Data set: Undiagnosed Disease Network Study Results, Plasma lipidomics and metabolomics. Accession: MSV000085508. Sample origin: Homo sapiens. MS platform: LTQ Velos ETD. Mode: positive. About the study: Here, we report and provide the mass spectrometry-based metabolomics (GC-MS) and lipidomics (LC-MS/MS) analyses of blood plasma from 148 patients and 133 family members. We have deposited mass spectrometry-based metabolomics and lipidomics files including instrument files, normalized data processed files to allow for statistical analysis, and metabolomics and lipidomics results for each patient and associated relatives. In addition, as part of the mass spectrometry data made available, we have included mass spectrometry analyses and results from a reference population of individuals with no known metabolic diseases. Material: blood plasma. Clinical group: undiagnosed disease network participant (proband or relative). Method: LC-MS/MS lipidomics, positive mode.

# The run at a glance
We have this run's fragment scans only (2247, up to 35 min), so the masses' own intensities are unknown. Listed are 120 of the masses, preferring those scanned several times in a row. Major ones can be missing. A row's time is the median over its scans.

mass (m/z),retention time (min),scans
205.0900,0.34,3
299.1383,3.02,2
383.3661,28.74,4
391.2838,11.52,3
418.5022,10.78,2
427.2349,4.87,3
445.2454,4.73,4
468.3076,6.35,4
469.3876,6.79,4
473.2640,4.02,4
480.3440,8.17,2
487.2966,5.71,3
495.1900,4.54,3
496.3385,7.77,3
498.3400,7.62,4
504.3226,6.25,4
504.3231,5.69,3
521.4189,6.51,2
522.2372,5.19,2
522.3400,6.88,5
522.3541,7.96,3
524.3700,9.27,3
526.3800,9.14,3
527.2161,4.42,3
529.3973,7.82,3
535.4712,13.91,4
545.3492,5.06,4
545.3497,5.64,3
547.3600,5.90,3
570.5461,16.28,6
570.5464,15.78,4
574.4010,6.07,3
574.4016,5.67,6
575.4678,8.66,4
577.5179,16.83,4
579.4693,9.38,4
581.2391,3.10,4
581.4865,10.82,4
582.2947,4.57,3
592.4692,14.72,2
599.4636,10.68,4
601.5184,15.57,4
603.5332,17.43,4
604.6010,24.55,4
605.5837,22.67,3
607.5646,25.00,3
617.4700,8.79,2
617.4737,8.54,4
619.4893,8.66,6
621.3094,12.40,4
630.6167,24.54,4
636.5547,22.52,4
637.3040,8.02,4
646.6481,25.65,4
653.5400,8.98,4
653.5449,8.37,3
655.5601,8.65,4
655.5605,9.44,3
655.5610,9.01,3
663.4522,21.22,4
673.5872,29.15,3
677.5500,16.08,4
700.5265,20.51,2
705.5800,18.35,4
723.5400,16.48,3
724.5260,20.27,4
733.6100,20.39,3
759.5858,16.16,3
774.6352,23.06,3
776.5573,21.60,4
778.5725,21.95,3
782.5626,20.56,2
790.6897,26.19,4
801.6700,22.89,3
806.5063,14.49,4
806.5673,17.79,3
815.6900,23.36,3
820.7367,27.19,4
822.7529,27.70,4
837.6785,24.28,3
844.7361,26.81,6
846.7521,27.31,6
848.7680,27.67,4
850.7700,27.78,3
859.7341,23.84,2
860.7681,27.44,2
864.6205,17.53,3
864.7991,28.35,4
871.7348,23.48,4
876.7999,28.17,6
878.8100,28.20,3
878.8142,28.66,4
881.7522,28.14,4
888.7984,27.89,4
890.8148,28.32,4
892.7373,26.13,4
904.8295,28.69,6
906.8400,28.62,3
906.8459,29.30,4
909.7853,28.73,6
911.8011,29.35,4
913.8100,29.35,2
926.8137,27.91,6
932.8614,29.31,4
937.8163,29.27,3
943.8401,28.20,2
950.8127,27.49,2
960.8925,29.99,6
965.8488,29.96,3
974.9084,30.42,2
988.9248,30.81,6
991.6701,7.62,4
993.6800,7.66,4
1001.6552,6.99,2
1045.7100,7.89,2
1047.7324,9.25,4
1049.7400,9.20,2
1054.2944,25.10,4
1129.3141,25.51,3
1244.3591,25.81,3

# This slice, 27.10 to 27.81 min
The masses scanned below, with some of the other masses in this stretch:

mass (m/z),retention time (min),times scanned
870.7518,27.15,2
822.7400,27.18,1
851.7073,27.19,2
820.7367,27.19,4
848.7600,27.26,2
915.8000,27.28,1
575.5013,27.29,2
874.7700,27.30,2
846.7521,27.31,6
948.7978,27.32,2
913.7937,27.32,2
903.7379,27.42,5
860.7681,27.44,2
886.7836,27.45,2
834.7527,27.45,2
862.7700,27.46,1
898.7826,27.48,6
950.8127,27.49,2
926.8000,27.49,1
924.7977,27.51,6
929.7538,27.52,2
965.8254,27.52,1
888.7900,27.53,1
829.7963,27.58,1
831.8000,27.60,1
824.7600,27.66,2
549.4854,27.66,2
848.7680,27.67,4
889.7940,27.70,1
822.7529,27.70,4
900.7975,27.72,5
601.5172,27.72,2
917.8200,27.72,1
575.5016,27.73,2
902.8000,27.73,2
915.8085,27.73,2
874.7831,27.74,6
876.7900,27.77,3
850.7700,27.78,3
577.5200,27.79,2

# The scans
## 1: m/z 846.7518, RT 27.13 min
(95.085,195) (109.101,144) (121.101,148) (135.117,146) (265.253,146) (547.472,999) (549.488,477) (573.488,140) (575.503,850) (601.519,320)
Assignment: triacylglycerol; TG 50:3; C53H96O6; [M+NH4]+.
Assigned peaks: 95.085 = C7H11+; 109.101 = C8H13+; 121.101 = C9H13+; 135.117 = C10H15+; 265.253 = C18H33O+; 547.472 = C35H63O4+; 549.488 = C35H65O4+; 573.488 = C37H65O4+; 575.503 = C37H67O4+; 601.519 = C39H69O4+

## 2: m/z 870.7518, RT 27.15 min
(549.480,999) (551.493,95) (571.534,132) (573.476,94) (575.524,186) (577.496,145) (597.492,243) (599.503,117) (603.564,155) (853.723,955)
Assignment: The ion is C55H100NO6+.

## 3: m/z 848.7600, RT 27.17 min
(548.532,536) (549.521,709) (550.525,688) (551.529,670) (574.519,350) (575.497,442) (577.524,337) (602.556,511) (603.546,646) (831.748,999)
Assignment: Ion formula probably C53H100NO6+. What was isolated is the M+2 isotope of that ion.

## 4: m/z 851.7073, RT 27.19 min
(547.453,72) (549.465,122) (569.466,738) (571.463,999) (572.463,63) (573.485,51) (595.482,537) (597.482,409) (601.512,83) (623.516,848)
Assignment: Ion formula probably C53H96NaO6+. This scan alone may not settle the call.

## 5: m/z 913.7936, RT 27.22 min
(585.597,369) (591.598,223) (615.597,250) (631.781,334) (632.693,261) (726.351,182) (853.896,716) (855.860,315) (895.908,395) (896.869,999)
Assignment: Ion formula probably C57H105N2O6+. This ion alone may not settle the call.

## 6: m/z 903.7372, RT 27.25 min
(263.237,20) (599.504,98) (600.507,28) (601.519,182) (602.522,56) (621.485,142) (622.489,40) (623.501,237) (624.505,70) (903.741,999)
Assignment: C57H100NaO6+; most likely C57H100O6 as [M+Na]+. No structure assigned.
Assigned peaks: 263.237 = C18H31O+; 599.504 = C39H67O4+; 601.519 = C39H69O4+; 903.741 = precursor

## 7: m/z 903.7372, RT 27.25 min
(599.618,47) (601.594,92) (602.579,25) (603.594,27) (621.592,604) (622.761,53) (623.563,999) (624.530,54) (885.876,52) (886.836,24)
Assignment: The ion is C57H100NaO6+. This scan alone may not settle the call.

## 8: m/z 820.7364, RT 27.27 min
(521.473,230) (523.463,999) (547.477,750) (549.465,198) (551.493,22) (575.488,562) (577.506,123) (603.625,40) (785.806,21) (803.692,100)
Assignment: The ion is C51H98NO6+.

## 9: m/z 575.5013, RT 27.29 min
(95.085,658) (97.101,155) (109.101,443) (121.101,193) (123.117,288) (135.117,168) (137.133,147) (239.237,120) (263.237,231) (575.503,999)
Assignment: The ion is C37H67O4+.
Assigned peaks: 95.085 = C7H11+; 97.101 = C7H13+; 109.101 = C8H13+; 121.101 = C9H13+; 123.117 = C9H15+; 135.117 = C10H15+; 137.133 = C10H17+; 239.237 = C16H31O+; 263.237 = C18H31O+; 575.503 = precursor

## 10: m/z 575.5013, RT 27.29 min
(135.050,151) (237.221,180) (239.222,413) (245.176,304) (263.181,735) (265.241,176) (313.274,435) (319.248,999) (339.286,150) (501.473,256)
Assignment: The ion is C37H67O4+. This scan alone may not settle the call.

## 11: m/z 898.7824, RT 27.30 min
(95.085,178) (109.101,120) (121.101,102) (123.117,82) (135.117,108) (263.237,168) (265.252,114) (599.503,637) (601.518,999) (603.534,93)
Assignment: Comes out with scan 6, and the two masses fit one molecule, C57H100O6, as [M+Na]+ there and [M+NH4]+ here. triacylglycerol; TG 54:5; C57H100O6; [M+NH4]+.
Assigned peaks: 95.085 = C7H11+; 109.101 = C8H13+; 121.101 = C9H13+; 123.117 = C9H15+; 135.117 = C10H15+; 263.237 = C18H31O+; 265.252 = C18H33O+; 599.503 = C39H67O4+; 601.518 = C39H69O4+; 603.534 = C39H71O4+

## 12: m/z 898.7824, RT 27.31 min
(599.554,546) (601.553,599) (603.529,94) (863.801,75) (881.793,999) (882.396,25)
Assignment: Elutes with scan 6, and the two masses fit one molecule, C57H100O6, as [M+Na]+ there and [M+NH4]+ here. That would make the ion C57H104NO6+.

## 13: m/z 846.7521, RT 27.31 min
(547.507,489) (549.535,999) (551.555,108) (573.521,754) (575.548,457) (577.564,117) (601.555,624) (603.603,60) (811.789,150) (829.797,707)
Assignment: Ion formula probably C53H100NO6+.

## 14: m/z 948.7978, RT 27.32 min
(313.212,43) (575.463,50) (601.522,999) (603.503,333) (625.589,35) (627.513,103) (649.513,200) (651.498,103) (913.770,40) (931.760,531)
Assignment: The ion is C61H106NO6+.

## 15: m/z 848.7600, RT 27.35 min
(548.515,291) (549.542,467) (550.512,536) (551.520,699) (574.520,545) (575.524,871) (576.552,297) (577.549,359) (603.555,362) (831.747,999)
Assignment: Ion formula probably C53H100NO6+. What was isolated is the M+2 isotope of that ion.

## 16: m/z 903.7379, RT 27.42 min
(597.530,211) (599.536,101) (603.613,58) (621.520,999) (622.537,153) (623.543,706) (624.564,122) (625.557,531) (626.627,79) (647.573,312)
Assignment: Elutes with scan 11, and the two masses fit one molecule, C57H100O6, as [M+NH4]+ there and [M+Na]+ here. That would make the ion C57H100NaO6+.
Assigned peaks: 599.536 = C38H72NaO3+; 621.520 = C40H70NaO3+; 625.557 = C42H73O3+

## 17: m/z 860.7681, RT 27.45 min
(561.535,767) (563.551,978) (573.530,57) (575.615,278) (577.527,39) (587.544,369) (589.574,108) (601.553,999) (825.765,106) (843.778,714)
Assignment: Ion formula probably C54H102NO6+.

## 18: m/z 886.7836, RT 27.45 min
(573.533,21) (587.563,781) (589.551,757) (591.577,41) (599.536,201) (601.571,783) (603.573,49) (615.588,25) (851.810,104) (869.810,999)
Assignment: Ion formula probably C56H104NO6+.

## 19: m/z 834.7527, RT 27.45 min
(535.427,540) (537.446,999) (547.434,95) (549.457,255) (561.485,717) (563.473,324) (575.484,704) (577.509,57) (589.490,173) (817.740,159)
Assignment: The ion is C52H100NO6+. Some main peaks are unassigned, so the spectrum may be mixed.

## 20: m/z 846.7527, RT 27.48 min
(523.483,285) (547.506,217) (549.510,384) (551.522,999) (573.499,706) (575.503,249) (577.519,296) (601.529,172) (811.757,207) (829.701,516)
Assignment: The ion is C53H100NO6+.

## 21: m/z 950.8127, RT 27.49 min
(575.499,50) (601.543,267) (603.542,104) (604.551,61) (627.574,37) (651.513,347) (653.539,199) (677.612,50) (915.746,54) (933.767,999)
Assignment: Ion formula probably C61H108NO6+. Some main peaks are unassigned, so the spectrum may be mixed.

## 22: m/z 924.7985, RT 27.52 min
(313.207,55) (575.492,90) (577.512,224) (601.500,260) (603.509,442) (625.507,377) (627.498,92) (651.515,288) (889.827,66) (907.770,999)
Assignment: Ion formula probably C59H106NO6+. This scan alone may not settle the call.

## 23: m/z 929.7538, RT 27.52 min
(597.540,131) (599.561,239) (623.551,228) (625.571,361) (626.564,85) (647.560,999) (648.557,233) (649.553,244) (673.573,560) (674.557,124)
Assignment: C59H102NaO6+; most likely C59H102O6 as [M+Na]+. No structure assigned. This scan alone may not settle the call.
Assigned peaks: 597.540 = C44H69+; 599.561 = C37H75O5+; 625.571 = C46H73+; 673.573 = C41H78NaO5+; 674.557 = C44H75NaO3+•

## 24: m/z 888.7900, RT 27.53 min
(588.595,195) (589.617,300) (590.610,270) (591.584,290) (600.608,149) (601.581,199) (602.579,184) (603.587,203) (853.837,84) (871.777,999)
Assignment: Ion formula probably C56H104NO6+. What was isolated is the M+2 isotope of that ion.

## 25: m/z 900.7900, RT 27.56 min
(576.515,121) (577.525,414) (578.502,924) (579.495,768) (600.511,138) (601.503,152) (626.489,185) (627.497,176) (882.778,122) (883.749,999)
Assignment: The ion is C57H104NO6+. What was isolated is the M+2 isotope of that ion.

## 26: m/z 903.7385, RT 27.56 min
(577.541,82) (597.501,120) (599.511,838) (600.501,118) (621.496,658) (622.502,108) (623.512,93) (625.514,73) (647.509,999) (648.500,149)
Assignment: This mass peaks at the same time as that of scan 11, and together they fit one molecule, C57H100O6, as [M+NH4]+ there and [M+Na]+ here. That would make the ion C57H100NaO6+.

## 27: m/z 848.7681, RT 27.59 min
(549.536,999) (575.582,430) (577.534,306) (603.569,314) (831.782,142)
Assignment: The ion is C53H102NO6+. This scan alone may not settle the call.

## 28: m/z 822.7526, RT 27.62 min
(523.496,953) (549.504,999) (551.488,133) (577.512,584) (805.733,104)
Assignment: Ion formula probably C51H100NO6+. This scan alone may not settle the call.

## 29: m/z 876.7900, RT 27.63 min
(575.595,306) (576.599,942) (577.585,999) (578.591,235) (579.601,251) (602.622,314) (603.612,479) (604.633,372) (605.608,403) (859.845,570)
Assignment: Ion formula probably C55H104NO6+. What was isolated is the M+2 isotope of that ion.

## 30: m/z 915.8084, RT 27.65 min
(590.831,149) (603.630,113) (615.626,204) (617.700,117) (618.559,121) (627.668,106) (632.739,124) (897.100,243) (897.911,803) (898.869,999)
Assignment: Ion formula probably C57H107N2O6+. This ion alone may not settle the call. Some main peaks are unassigned, so the spectrum may be mixed.

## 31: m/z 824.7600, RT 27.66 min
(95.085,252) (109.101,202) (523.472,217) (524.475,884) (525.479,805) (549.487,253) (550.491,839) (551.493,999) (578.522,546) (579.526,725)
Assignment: Ion formula probably C51H100NO6+. What was isolated is the M+2 isotope of that ion.

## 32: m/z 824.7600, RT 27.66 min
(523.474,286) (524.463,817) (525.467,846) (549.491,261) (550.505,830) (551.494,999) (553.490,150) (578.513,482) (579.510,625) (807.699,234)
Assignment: Ion formula probably C51H100NO6+. What was isolated is the M+2 isotope of that ion.

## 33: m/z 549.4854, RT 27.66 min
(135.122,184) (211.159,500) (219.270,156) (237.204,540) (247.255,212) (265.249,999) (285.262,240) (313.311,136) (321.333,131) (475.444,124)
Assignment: The ion is C35H65O4+. This scan alone may not settle the call. Some main peaks are unassigned, so the spectrum may be mixed.

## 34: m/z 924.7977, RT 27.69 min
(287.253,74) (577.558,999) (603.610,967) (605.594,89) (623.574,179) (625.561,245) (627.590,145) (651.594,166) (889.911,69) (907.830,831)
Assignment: Elutes with scan 23, and together they fit one molecule, C59H102O6, as [M+Na]+ there and [M+NH4]+ here. So this ion is probably C59H106NO6+.

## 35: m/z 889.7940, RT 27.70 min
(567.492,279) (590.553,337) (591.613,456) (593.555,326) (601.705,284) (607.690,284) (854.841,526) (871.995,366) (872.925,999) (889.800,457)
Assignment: Ion formula probably C55H105N2O6+. This ion alone may not settle the call.

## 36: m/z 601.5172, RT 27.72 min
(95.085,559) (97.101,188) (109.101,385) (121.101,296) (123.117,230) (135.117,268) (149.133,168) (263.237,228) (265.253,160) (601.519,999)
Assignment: Ion formula probably C39H69O4+.
Assigned peaks: 95.085 = C7H11+; 97.101 = C7H13+; 109.101 = C8H13+; 121.101 = C9H13+; 123.117 = C9H15+; 135.117 = C10H15+; 149.133 = C11H17+; 263.237 = C18H31O+; 265.253 = C18H33O+; 601.519 = precursor

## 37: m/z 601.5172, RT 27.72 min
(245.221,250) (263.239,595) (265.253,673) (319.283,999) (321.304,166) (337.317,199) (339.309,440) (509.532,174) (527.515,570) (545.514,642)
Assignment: Ion formula probably C39H69O4+.

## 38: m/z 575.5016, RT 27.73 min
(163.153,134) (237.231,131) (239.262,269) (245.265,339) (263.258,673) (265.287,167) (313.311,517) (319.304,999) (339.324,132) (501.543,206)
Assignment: Ion formula probably C37H67O4+. Some main peaks are unassigned, so the spectrum may be mixed.

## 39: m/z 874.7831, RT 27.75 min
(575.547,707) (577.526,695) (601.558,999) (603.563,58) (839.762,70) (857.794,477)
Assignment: The ion is C55H104NO6+. This scan alone may not settle the call.

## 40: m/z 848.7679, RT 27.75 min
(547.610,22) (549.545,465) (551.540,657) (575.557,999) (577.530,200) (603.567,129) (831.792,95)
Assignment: The ion is C53H102NO6+. This scan alone may not settle the call.

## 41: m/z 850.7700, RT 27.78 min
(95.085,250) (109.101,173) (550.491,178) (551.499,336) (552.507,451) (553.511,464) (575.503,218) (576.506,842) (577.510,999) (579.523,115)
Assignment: Fragments with one fitting formula: 109.101 C8H13+, 95.085 C7H11+. No confident formula. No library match.

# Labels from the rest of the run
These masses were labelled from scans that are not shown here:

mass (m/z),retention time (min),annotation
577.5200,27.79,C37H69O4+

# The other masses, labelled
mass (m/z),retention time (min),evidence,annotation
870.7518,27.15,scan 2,probably C55H100NO6+
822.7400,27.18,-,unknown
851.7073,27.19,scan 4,tentatively C53H96NaO6+
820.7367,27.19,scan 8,probably C51H98NO6+
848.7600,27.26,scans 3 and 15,perhaps an isotope peak of C53H100NO6+
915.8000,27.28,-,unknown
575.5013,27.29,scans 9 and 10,C37H67O4+
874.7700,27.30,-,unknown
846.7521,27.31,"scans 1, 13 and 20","TG 50:3, C53H96O6 [M+NH4]+"
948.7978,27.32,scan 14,probably C61H106NO6+
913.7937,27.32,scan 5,tentatively C57H105N2O6+
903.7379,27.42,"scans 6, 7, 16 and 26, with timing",probably [M+Na]+ of the molecule that gives 898.7826 (TG 54:5)
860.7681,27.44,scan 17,tentatively C54H102NO6+
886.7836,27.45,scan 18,tentatively C56H104NO6+
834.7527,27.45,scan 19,probably C52H100NO6+ (the spectrum may be mixed)
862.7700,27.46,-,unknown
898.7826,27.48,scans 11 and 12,"TG 54:5, C57H100O6 [M+NH4]+"
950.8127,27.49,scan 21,tentatively C61H108NO6+ (the spectrum may be mixed)
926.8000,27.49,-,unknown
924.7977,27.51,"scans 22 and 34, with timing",probably [M+NH4]+ of the molecule that gives 929.7538 (C59H102O6)
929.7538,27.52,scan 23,probably C59H102O6 [M+Na]+
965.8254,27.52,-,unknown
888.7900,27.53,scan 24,perhaps an isotope peak of C56H104NO6+
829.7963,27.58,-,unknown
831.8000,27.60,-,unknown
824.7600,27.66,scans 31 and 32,perhaps an isotope peak of C51H100NO6+
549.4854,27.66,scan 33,probably C35H65O4+ (the spectrum may be mixed)
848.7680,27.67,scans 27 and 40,probably C53H102NO6+
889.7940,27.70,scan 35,tentatively C55H105N2O6+
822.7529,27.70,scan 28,tentatively C51H100NO6+
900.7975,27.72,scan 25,perhaps an isotope peak of C57H104NO6+
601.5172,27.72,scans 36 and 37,tentatively C39H69O4+
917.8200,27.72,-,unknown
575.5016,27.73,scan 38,tentatively C37H67O4+ (the spectrum may be mixed)
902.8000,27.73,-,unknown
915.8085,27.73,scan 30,tentatively C57H107N2O6+ (the spectrum may be mixed)
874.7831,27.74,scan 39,probably C55H104NO6+
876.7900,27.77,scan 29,perhaps an isotope peak of C55H104NO6+
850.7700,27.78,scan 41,unknown

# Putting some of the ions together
- At 27.48 min, 2 masses probably come from one molecule, TG 54:5 (C57H100O6): 898.7826 [M+NH4]+ and 903.7379 [M+Na]+.
- At 27.52 min, 2 masses probably come from one molecule, C59H102O6: 929.7538 [M+Na]+ and 924.7977 [M+NH4]+.